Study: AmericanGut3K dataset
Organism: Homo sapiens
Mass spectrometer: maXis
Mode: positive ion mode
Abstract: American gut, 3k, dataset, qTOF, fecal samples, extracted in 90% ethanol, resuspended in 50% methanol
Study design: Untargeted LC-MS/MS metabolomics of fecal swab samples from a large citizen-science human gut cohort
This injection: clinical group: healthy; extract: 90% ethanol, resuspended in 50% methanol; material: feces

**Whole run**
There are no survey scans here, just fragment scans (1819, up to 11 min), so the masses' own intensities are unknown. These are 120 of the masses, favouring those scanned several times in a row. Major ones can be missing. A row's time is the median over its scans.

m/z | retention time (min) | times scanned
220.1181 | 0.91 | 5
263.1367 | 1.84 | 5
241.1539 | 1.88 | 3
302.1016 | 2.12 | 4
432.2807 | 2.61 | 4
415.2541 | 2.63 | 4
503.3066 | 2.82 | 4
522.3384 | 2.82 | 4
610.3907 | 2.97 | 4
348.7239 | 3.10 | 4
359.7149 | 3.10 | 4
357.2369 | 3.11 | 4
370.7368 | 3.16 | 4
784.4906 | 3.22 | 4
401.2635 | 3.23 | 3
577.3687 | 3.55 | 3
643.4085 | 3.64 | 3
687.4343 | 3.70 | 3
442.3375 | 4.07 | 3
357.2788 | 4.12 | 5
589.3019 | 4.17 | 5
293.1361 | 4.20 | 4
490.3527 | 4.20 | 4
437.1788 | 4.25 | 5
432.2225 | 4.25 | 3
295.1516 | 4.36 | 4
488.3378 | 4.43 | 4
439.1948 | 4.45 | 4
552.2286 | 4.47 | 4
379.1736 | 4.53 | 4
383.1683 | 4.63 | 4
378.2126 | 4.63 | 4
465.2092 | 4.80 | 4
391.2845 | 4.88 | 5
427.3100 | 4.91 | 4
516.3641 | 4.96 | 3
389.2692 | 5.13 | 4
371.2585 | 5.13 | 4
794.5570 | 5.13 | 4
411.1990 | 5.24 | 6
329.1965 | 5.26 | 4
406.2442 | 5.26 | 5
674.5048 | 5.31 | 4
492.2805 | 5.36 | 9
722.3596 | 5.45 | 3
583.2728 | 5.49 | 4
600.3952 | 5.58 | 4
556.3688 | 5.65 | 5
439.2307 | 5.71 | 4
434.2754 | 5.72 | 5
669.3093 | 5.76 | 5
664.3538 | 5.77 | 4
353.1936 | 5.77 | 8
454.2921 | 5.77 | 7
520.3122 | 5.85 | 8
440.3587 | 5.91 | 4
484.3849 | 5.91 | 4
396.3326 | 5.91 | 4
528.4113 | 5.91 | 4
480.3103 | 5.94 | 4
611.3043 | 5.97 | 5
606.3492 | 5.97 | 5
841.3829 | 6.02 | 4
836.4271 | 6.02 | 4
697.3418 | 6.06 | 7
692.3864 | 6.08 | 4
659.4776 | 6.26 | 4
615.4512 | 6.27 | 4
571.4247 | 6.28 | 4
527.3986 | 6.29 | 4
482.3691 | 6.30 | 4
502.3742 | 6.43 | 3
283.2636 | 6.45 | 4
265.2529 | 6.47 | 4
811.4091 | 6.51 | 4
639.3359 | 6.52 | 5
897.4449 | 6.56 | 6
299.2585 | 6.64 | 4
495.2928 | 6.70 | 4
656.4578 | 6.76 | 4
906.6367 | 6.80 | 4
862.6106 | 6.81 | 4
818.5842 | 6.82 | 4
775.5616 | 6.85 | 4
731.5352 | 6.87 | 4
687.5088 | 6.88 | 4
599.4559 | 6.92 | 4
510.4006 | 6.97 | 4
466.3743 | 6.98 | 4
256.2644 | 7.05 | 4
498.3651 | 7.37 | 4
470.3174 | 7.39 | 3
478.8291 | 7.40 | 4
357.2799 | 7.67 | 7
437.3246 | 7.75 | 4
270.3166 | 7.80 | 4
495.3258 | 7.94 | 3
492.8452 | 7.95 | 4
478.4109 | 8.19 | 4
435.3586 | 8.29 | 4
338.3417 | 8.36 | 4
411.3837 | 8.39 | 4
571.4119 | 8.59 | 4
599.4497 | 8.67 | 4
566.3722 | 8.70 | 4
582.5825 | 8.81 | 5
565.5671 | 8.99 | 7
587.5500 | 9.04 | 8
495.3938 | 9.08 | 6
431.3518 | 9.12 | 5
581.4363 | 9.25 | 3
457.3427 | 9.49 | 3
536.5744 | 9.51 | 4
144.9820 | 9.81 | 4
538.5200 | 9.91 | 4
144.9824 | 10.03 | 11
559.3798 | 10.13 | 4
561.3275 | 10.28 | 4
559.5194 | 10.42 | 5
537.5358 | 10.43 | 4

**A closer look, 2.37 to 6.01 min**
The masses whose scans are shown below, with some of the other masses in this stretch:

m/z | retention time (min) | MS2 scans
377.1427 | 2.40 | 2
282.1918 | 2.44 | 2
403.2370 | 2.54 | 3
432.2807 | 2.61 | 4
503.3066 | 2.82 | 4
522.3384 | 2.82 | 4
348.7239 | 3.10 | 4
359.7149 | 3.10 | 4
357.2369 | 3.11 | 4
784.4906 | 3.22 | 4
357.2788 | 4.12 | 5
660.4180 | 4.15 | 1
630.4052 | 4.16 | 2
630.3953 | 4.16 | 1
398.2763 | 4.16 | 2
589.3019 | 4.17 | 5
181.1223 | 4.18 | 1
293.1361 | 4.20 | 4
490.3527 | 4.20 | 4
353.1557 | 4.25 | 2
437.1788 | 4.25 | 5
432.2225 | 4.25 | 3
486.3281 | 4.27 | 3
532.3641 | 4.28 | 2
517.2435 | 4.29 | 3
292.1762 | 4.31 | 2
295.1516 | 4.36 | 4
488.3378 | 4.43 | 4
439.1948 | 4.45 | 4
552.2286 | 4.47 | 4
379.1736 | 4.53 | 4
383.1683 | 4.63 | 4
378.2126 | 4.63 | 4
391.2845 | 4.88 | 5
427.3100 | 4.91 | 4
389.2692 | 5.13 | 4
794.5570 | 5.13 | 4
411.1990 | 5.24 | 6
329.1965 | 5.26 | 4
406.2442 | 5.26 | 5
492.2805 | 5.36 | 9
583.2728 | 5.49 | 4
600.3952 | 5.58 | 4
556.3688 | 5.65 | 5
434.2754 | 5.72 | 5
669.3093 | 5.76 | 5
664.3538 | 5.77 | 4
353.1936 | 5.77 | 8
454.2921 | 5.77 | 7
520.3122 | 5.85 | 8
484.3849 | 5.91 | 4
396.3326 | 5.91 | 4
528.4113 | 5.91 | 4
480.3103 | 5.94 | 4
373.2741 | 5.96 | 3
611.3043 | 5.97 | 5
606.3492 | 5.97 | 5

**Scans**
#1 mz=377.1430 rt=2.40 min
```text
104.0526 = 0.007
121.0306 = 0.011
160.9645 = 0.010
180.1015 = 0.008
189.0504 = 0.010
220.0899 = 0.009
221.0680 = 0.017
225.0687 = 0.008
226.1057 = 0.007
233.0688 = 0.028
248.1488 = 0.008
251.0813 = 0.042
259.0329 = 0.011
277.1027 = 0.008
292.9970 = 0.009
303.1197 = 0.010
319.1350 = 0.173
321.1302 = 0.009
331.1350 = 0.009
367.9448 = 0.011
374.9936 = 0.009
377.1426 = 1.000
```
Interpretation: Tentative composition C14H26NaO10+. A better scan would help confirm this.
Fragment ions: 319.1350 C12H24NaO8+ (loss of C2H2O2) | 331.1350 C13H24NaO8+ (loss of CH2O2) | 377.1426 C14H26NaO10+ precursor

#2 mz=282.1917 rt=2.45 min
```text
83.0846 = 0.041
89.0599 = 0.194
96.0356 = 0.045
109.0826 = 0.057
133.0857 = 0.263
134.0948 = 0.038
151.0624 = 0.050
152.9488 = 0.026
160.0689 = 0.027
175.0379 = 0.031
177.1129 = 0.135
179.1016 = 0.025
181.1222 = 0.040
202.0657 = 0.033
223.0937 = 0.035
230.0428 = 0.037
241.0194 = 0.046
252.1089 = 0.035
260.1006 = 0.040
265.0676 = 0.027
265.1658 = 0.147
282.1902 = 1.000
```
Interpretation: The ion is C12H28NO6+. A better scan would help confirm this.
Fragment ions: 83.0846 C6H11+ | 89.0599 C4H9O2+ | 177.1129 C8H17O4+ | 181.1222 C11H17O2+ | 282.1902 C12H28NO6+ precursor

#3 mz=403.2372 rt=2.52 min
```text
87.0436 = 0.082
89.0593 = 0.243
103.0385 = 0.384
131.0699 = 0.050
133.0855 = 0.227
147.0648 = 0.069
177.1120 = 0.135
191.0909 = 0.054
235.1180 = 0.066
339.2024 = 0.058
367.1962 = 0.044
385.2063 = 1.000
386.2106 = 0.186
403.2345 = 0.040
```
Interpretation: Reads as magnesium adduct ion (MgC14H36N4O6Na+).

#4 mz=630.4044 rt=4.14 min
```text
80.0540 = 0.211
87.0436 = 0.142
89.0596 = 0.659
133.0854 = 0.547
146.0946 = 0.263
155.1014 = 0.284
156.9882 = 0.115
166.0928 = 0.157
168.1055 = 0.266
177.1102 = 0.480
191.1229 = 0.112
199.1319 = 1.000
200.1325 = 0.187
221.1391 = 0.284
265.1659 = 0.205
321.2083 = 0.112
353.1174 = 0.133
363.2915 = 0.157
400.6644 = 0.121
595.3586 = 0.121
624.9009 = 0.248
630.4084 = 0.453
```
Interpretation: Tentative composition C29H60NO13+. A better scan would help confirm this.

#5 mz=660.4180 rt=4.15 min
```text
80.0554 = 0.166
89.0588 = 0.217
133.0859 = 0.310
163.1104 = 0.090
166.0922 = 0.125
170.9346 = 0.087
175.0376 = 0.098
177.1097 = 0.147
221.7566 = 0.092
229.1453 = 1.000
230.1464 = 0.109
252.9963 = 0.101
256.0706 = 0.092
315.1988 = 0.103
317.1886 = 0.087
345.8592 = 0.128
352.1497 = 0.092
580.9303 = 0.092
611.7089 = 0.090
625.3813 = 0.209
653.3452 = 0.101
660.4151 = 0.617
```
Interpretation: Tentative composition C30H62NO14+. A better scan would help confirm this.
Fragment ions: 89.0588 C4H9O2+ | 163.1104 C11H15O+ | 175.0376 C10H7O3+ | 229.1453 C15H19NO+• | 315.1988 C23H25N+• | 317.1886 C23H25O+ | 625.3813 C30H57O13+ (loss of H2O + NH3) | 660.4151 C30H62NO14+ precursor

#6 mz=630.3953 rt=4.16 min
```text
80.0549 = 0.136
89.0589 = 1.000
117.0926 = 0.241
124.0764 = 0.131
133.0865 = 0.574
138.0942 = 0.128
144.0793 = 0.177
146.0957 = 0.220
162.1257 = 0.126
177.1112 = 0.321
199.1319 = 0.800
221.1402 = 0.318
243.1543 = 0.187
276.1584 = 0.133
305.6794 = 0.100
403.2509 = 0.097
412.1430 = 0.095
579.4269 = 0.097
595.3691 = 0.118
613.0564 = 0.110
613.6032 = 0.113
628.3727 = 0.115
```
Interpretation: By mass alone: 146.0957 C10H12N+, 124.0764 C7H10NO+, 89.0589 C4H9O2+.

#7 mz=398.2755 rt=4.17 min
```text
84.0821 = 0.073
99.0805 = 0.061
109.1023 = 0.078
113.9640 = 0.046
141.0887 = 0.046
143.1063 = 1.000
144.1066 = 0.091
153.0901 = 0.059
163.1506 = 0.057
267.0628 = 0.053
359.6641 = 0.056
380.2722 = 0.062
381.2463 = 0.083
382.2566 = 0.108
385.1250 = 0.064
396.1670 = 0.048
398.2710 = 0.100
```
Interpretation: Tentative composition C18H40NO8+.
Possible structures for C18H36O8 [M+NH4]+ (probability): CC(=O)CCCCOCCOCCOCCOCCOCCOCCO (10%) | CCCCCC(=O)OCCOCCOCCOCCOCCOCCO (6%) | C=CCCOCCOCCOCCOCCOCCOCCOCCO (4%) | C=COCCCCOCCOCCOCCOCCOCCOCCO (3%) | something else (77%)
Fragment ions: 99.0805 C6H11O+ | 143.1063 C8H15O2+ | 153.0901 C9H13O2+ | 381.2463 C18H37O8+ (loss of NH3) | 398.2710 C18H40NO8+ precursor

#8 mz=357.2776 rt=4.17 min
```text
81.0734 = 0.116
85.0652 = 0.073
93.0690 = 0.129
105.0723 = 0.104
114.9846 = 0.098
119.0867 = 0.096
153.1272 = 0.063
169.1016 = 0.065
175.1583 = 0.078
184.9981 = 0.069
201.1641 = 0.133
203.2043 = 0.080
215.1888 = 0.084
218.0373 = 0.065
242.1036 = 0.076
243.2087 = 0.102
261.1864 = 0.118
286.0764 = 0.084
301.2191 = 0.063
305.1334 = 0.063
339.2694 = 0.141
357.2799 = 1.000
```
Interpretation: Tentative composition C24H37O2+.

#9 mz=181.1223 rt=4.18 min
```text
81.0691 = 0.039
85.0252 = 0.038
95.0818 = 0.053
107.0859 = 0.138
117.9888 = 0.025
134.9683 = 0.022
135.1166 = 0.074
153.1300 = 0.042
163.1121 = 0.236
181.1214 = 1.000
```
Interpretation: Tentatively Dihydroactinidiolide, CC1(C)CCCC2(C)OC(=O)C=C12 (C11H16O2, [M+H]+).
Possible structures for C11H16O2 [M+H]+ (probability): Dihydroactinidiolide, CC1(C)CCCC2(C)OC(=O)C=C12 (59%) | 2-(2,6,6-trimethylcyclohexa-1,3-dien-1-yl)acetic acid, CC1=C(CC(=O)O)C(C)(C)CC=C1 (8%) | 8a-methyl-3,4,4a,5,6,7-hexahydro-2H-naphthalene-1,8-dione, CC12C(=O)CCCC1CCCC2=O (5%) | something else (28%)
Fragment ions: 81.0691 C6H9+ | 107.0859 C8H11+ (loss of C3H6O2) | 135.1166 C10H15+ (loss of CH2O2) | 163.1121 C11H15O+ (loss of H2O) | 181.1214 C11H17O2+ precursor

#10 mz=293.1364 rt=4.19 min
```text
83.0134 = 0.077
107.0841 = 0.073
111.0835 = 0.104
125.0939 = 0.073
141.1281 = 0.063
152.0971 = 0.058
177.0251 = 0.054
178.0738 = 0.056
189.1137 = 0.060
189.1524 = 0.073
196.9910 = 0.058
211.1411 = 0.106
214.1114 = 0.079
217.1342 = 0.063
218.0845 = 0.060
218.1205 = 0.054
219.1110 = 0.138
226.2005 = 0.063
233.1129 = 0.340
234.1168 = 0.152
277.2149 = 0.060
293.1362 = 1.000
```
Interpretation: Tentative composition C14H22NaO5+.

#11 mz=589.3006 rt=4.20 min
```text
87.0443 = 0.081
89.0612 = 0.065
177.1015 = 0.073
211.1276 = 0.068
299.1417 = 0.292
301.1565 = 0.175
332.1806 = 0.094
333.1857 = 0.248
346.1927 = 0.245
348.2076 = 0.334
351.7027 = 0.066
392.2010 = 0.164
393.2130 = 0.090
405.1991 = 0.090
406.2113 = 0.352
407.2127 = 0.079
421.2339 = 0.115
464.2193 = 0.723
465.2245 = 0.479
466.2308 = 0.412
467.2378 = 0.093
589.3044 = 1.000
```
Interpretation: C33H41N4O6+; most likely C33H40N4O6 as [M+H]+. No structure assigned.
Possible structures for C33H40N4O6 [M+H]+ (probability): CC=C1C(=CC2=NC(=Cc3[nH]c(CC4NC(=O)C(CC)=C4C)c(C)c3CCC(=O)O)C(CCC(=O)O)=C2C)NC(=O)C1C (in silico) (13%) | something else (87%)
Fragment ions: 87.0443 C4H7O2+ | 177.1015 C10H13N2O+ | 211.1276 C7H19N2O5+ | 299.1417 C22H19O+ | 332.1806 C14H26N3O6+ | 333.1857 C23H25O2+ | 392.2010 C28H26NO+ | 393.2130 C19H29N4O5+ | 405.1991 C21H29N2O6+ | 406.2113 C24H28N3O3+ | 465.2245 C28H33O6+ | 466.2308 C26H32N3O5+ | 467.2378 C26H33N3O5+• | 589.3044 C33H41N4O6+ precursor

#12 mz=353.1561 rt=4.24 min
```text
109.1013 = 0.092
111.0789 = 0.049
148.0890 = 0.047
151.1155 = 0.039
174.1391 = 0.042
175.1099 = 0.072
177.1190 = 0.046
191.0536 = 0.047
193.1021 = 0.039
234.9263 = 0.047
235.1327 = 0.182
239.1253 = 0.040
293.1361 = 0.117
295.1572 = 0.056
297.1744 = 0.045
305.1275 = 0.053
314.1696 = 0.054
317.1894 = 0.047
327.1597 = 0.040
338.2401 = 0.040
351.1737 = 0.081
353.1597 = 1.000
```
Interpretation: Mass differences fit C2H4O2 to 293.1361. By mass alone: 109.1013 C8H13+.

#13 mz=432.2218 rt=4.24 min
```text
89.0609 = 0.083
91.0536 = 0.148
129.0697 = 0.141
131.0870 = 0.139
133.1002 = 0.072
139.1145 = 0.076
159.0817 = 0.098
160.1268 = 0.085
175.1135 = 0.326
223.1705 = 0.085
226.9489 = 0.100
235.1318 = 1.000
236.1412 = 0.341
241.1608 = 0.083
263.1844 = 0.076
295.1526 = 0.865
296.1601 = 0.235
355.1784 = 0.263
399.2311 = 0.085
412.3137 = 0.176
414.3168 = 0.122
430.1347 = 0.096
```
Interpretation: Tentative composition C20H34NO9+.
Fragment ions: 91.0536 C7H7+ | 129.0697 C10H9+ | 235.1318 C14H19O3+ | 236.1412 C14H20O3+• | 263.1844 C13H27O5+ | 295.1526 C16H23O5+ | 296.1601 C16H24O5+•

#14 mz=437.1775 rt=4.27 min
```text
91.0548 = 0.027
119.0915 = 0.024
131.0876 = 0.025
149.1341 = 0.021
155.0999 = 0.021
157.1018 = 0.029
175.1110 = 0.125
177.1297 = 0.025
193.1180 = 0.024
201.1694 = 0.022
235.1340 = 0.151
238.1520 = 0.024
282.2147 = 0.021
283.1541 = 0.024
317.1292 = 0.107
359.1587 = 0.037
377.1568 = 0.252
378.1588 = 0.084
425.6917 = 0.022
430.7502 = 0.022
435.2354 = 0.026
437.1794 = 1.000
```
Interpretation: Tentative composition C20H30NaO9+.
Fragment ions: 91.0548 C7H7+ | 157.1018 C12H13+ | 175.1110 C12H15O+ | 283.1541 C15H23O5+ | 377.1568 C18H26NaO7+ (loss of C2H4O2) | 437.1794 C20H30NaO9+ precursor

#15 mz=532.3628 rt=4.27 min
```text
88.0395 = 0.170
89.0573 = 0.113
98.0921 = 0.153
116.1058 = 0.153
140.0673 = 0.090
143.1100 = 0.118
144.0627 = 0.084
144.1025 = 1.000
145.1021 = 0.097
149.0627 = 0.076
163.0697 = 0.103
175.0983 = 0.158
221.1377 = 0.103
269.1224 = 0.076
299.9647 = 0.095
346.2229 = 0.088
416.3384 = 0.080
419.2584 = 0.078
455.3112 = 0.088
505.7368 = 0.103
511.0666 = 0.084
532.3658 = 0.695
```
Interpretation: By mass alone: 144.1025 C7H14NO2+, 88.0395 C3H6NO2+.

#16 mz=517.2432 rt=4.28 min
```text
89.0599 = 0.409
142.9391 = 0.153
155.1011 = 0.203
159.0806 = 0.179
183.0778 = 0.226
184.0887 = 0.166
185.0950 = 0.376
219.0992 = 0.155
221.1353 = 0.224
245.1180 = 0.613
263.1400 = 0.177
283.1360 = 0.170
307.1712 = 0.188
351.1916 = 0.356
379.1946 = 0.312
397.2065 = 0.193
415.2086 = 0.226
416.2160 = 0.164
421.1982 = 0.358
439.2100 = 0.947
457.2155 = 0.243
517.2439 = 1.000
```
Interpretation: C28H37O9+; most likely C28H36O9 as [M+H]+. No structure assigned.
Fragment ions: 89.0599 C4H9O2+ | 159.0806 C11H11O+ | 184.0887 C13H12O+• | 185.0950 C13H13O+ | 245.1180 C15H17O3+ | 379.1946 C17H31O9+ | 415.2086 C24H31O6+ | 416.2160 C24H32O6+• | 421.1982 C26H29O5+ | 439.2100 C26H31O6+ (loss of C2H6O3) | 517.2439 C28H37O9+ precursor

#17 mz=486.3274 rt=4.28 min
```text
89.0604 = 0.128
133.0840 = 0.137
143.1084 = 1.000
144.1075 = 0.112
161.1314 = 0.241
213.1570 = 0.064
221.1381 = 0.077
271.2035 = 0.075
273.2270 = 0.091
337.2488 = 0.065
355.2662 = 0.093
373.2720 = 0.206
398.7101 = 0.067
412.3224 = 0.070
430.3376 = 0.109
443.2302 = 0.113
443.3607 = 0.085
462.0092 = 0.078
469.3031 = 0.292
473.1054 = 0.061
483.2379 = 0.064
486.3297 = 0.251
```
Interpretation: The ion is C22H48NO10+. A better scan would help confirm this. Some main peaks are unassigned, so the spectrum may be mixed.

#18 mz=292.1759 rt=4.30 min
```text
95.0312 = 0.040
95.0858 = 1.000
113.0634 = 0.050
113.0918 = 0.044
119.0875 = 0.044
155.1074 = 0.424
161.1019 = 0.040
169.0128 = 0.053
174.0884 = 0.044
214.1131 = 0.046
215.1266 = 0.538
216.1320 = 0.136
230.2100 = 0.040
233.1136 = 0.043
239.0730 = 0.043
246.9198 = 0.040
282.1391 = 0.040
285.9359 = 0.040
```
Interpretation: C13H26NO6+; most likely C13H22O6 as [M+NH4]+. No structure assigned. A better scan would help confirm this.
Possible structures for C13H22O6 [M+NH4]+ (probability): 2,2-bis(acetyloxymethyl)pentyl acetate, CCCC(COC(C)=O)(COC(C)=O)COC(C)=O (5%) | CCCCC(OC(C)=O)C(COC(C)=O)OC(C)=O (in silico) (4%) | 4,7-diacetyloxyheptyl acetate, CC(=O)OCCCC(CCCOC(C)=O)OC(C)=O (3%) | something else (88%)
Fragment ions: 95.0858 C7H11+ | 155.1074 C9H15O2+ | 215.1266 C11H19O4+ (loss of C2H7NO2)

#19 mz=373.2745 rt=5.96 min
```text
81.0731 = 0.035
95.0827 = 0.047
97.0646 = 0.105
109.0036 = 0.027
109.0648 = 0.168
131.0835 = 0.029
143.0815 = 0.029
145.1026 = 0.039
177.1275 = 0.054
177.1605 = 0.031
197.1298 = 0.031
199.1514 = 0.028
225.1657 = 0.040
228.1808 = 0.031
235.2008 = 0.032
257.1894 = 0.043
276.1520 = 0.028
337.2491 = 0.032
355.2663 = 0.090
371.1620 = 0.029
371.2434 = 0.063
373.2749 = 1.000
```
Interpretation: The ion is C24H37O3+.

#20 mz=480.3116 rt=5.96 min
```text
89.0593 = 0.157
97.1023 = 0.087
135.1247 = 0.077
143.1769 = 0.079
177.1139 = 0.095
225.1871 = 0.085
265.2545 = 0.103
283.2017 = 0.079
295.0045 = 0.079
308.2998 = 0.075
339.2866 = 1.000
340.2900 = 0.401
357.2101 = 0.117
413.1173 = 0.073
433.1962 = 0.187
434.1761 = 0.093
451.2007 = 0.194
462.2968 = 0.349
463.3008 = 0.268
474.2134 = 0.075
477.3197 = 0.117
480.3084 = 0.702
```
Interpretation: The ion is C23H47NO7P+. Class: Glycerophospholipids. A better scan would help confirm this.
Fragment ions: 89.0593 C4H9O2+ | 283.2017 C13H32O4P+ | 339.2866 C21H39O3+ | 462.2968 C23H45NO6P+ (loss of H2O) | 480.3084 C23H47NO7P+ precursor

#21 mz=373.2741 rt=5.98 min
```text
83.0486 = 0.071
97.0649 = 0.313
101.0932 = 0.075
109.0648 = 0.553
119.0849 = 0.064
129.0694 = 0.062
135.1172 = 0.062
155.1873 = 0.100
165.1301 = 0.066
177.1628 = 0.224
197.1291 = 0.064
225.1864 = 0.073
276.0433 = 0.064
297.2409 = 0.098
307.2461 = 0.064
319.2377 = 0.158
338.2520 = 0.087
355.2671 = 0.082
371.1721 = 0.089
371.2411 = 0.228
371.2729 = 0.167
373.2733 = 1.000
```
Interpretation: The ion is C24H37O3+.

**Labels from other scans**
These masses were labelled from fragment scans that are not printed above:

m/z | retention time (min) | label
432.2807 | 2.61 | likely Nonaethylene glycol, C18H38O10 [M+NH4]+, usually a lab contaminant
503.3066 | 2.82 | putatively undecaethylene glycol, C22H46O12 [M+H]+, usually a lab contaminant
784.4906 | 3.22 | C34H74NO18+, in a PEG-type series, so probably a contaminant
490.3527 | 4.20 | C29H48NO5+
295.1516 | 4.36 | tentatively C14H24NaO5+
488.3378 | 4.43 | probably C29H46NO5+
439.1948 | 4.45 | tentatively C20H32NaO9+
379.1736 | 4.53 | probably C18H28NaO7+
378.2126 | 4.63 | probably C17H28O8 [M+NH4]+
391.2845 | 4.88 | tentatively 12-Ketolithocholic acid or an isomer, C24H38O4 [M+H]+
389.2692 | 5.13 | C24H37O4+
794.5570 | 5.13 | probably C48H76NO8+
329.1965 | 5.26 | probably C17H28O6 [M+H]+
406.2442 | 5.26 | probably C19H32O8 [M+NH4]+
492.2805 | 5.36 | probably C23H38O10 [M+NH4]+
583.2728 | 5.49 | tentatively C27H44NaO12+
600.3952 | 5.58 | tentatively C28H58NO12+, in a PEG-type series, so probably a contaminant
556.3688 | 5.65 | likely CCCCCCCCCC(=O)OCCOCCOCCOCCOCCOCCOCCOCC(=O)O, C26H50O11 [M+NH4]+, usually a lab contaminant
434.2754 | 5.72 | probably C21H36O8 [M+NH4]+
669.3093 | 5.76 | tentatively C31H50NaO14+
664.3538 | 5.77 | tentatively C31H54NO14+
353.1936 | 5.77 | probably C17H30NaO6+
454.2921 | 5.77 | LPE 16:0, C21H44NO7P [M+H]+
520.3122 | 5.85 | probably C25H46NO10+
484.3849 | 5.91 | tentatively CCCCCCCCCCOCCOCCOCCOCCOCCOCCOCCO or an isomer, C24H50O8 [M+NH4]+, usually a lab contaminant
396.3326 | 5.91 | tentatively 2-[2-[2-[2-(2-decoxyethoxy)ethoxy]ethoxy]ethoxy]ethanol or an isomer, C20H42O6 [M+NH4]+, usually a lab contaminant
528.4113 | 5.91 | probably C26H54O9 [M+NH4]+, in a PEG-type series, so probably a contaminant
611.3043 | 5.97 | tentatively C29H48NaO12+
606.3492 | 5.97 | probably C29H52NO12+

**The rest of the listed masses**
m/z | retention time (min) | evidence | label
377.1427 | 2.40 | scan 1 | tentatively C14H26NaO10+
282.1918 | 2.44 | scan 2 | probably C12H28NO6+
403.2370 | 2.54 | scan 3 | probably a magnesium adduct ion, in a PEG-type series, so probably a contaminant
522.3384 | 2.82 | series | probably a PEG-type polymer or detergent, one of a series 44.026 Da apart in neutral mass
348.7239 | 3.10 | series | probably a PEG-type polymer or detergent, one of a series 44.026 Da apart in neutral mass
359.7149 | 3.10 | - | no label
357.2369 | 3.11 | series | probably a PEG-type polymer or detergent, one of a series 44.026 Da apart in neutral mass
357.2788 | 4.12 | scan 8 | tentatively C24H37O2+
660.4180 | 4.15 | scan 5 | tentatively C30H62NO14+
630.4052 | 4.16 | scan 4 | tentatively C29H60NO13+
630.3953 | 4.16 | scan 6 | no label
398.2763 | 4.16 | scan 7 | tentatively C18H40NO8+
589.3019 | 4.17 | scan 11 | probably C33H40N4O6 [M+H]+
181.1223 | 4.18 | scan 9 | tentatively Dihydroactinidiolide, C11H16O2 [M+H]+
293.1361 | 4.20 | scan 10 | tentatively C14H22NaO5+
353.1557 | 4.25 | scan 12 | no label
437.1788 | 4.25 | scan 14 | tentatively C20H30NaO9+
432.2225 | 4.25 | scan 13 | tentatively C20H34NO9+
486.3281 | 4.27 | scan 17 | probably C22H48NO10+ (the spectrum may be mixed)
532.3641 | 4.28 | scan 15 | no label
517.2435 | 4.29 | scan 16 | probably C28H36O9 [M+H]+
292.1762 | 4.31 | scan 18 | probably C13H22O6 [M+NH4]+
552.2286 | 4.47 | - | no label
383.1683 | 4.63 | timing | probably [M+Na]+ of the molecule that gives 378.2126 (C17H28O8)
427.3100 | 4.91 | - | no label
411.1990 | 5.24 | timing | probably [M+Na]+ of the molecule that gives 406.2442 (C19H32O8)
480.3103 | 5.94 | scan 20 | probably C23H47NO7P+
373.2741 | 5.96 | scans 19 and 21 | probably C24H37O3+

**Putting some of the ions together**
- At 4.63 min, 2 masses probably come from one molecule, C17H28O8: 378.2126 [M+NH4]+ and 383.1683 [M+Na]+.
- At 5.26 min, 2 masses probably come from one molecule, C19H32O8: 406.2442 [M+NH4]+ and 411.1990 [M+Na]+.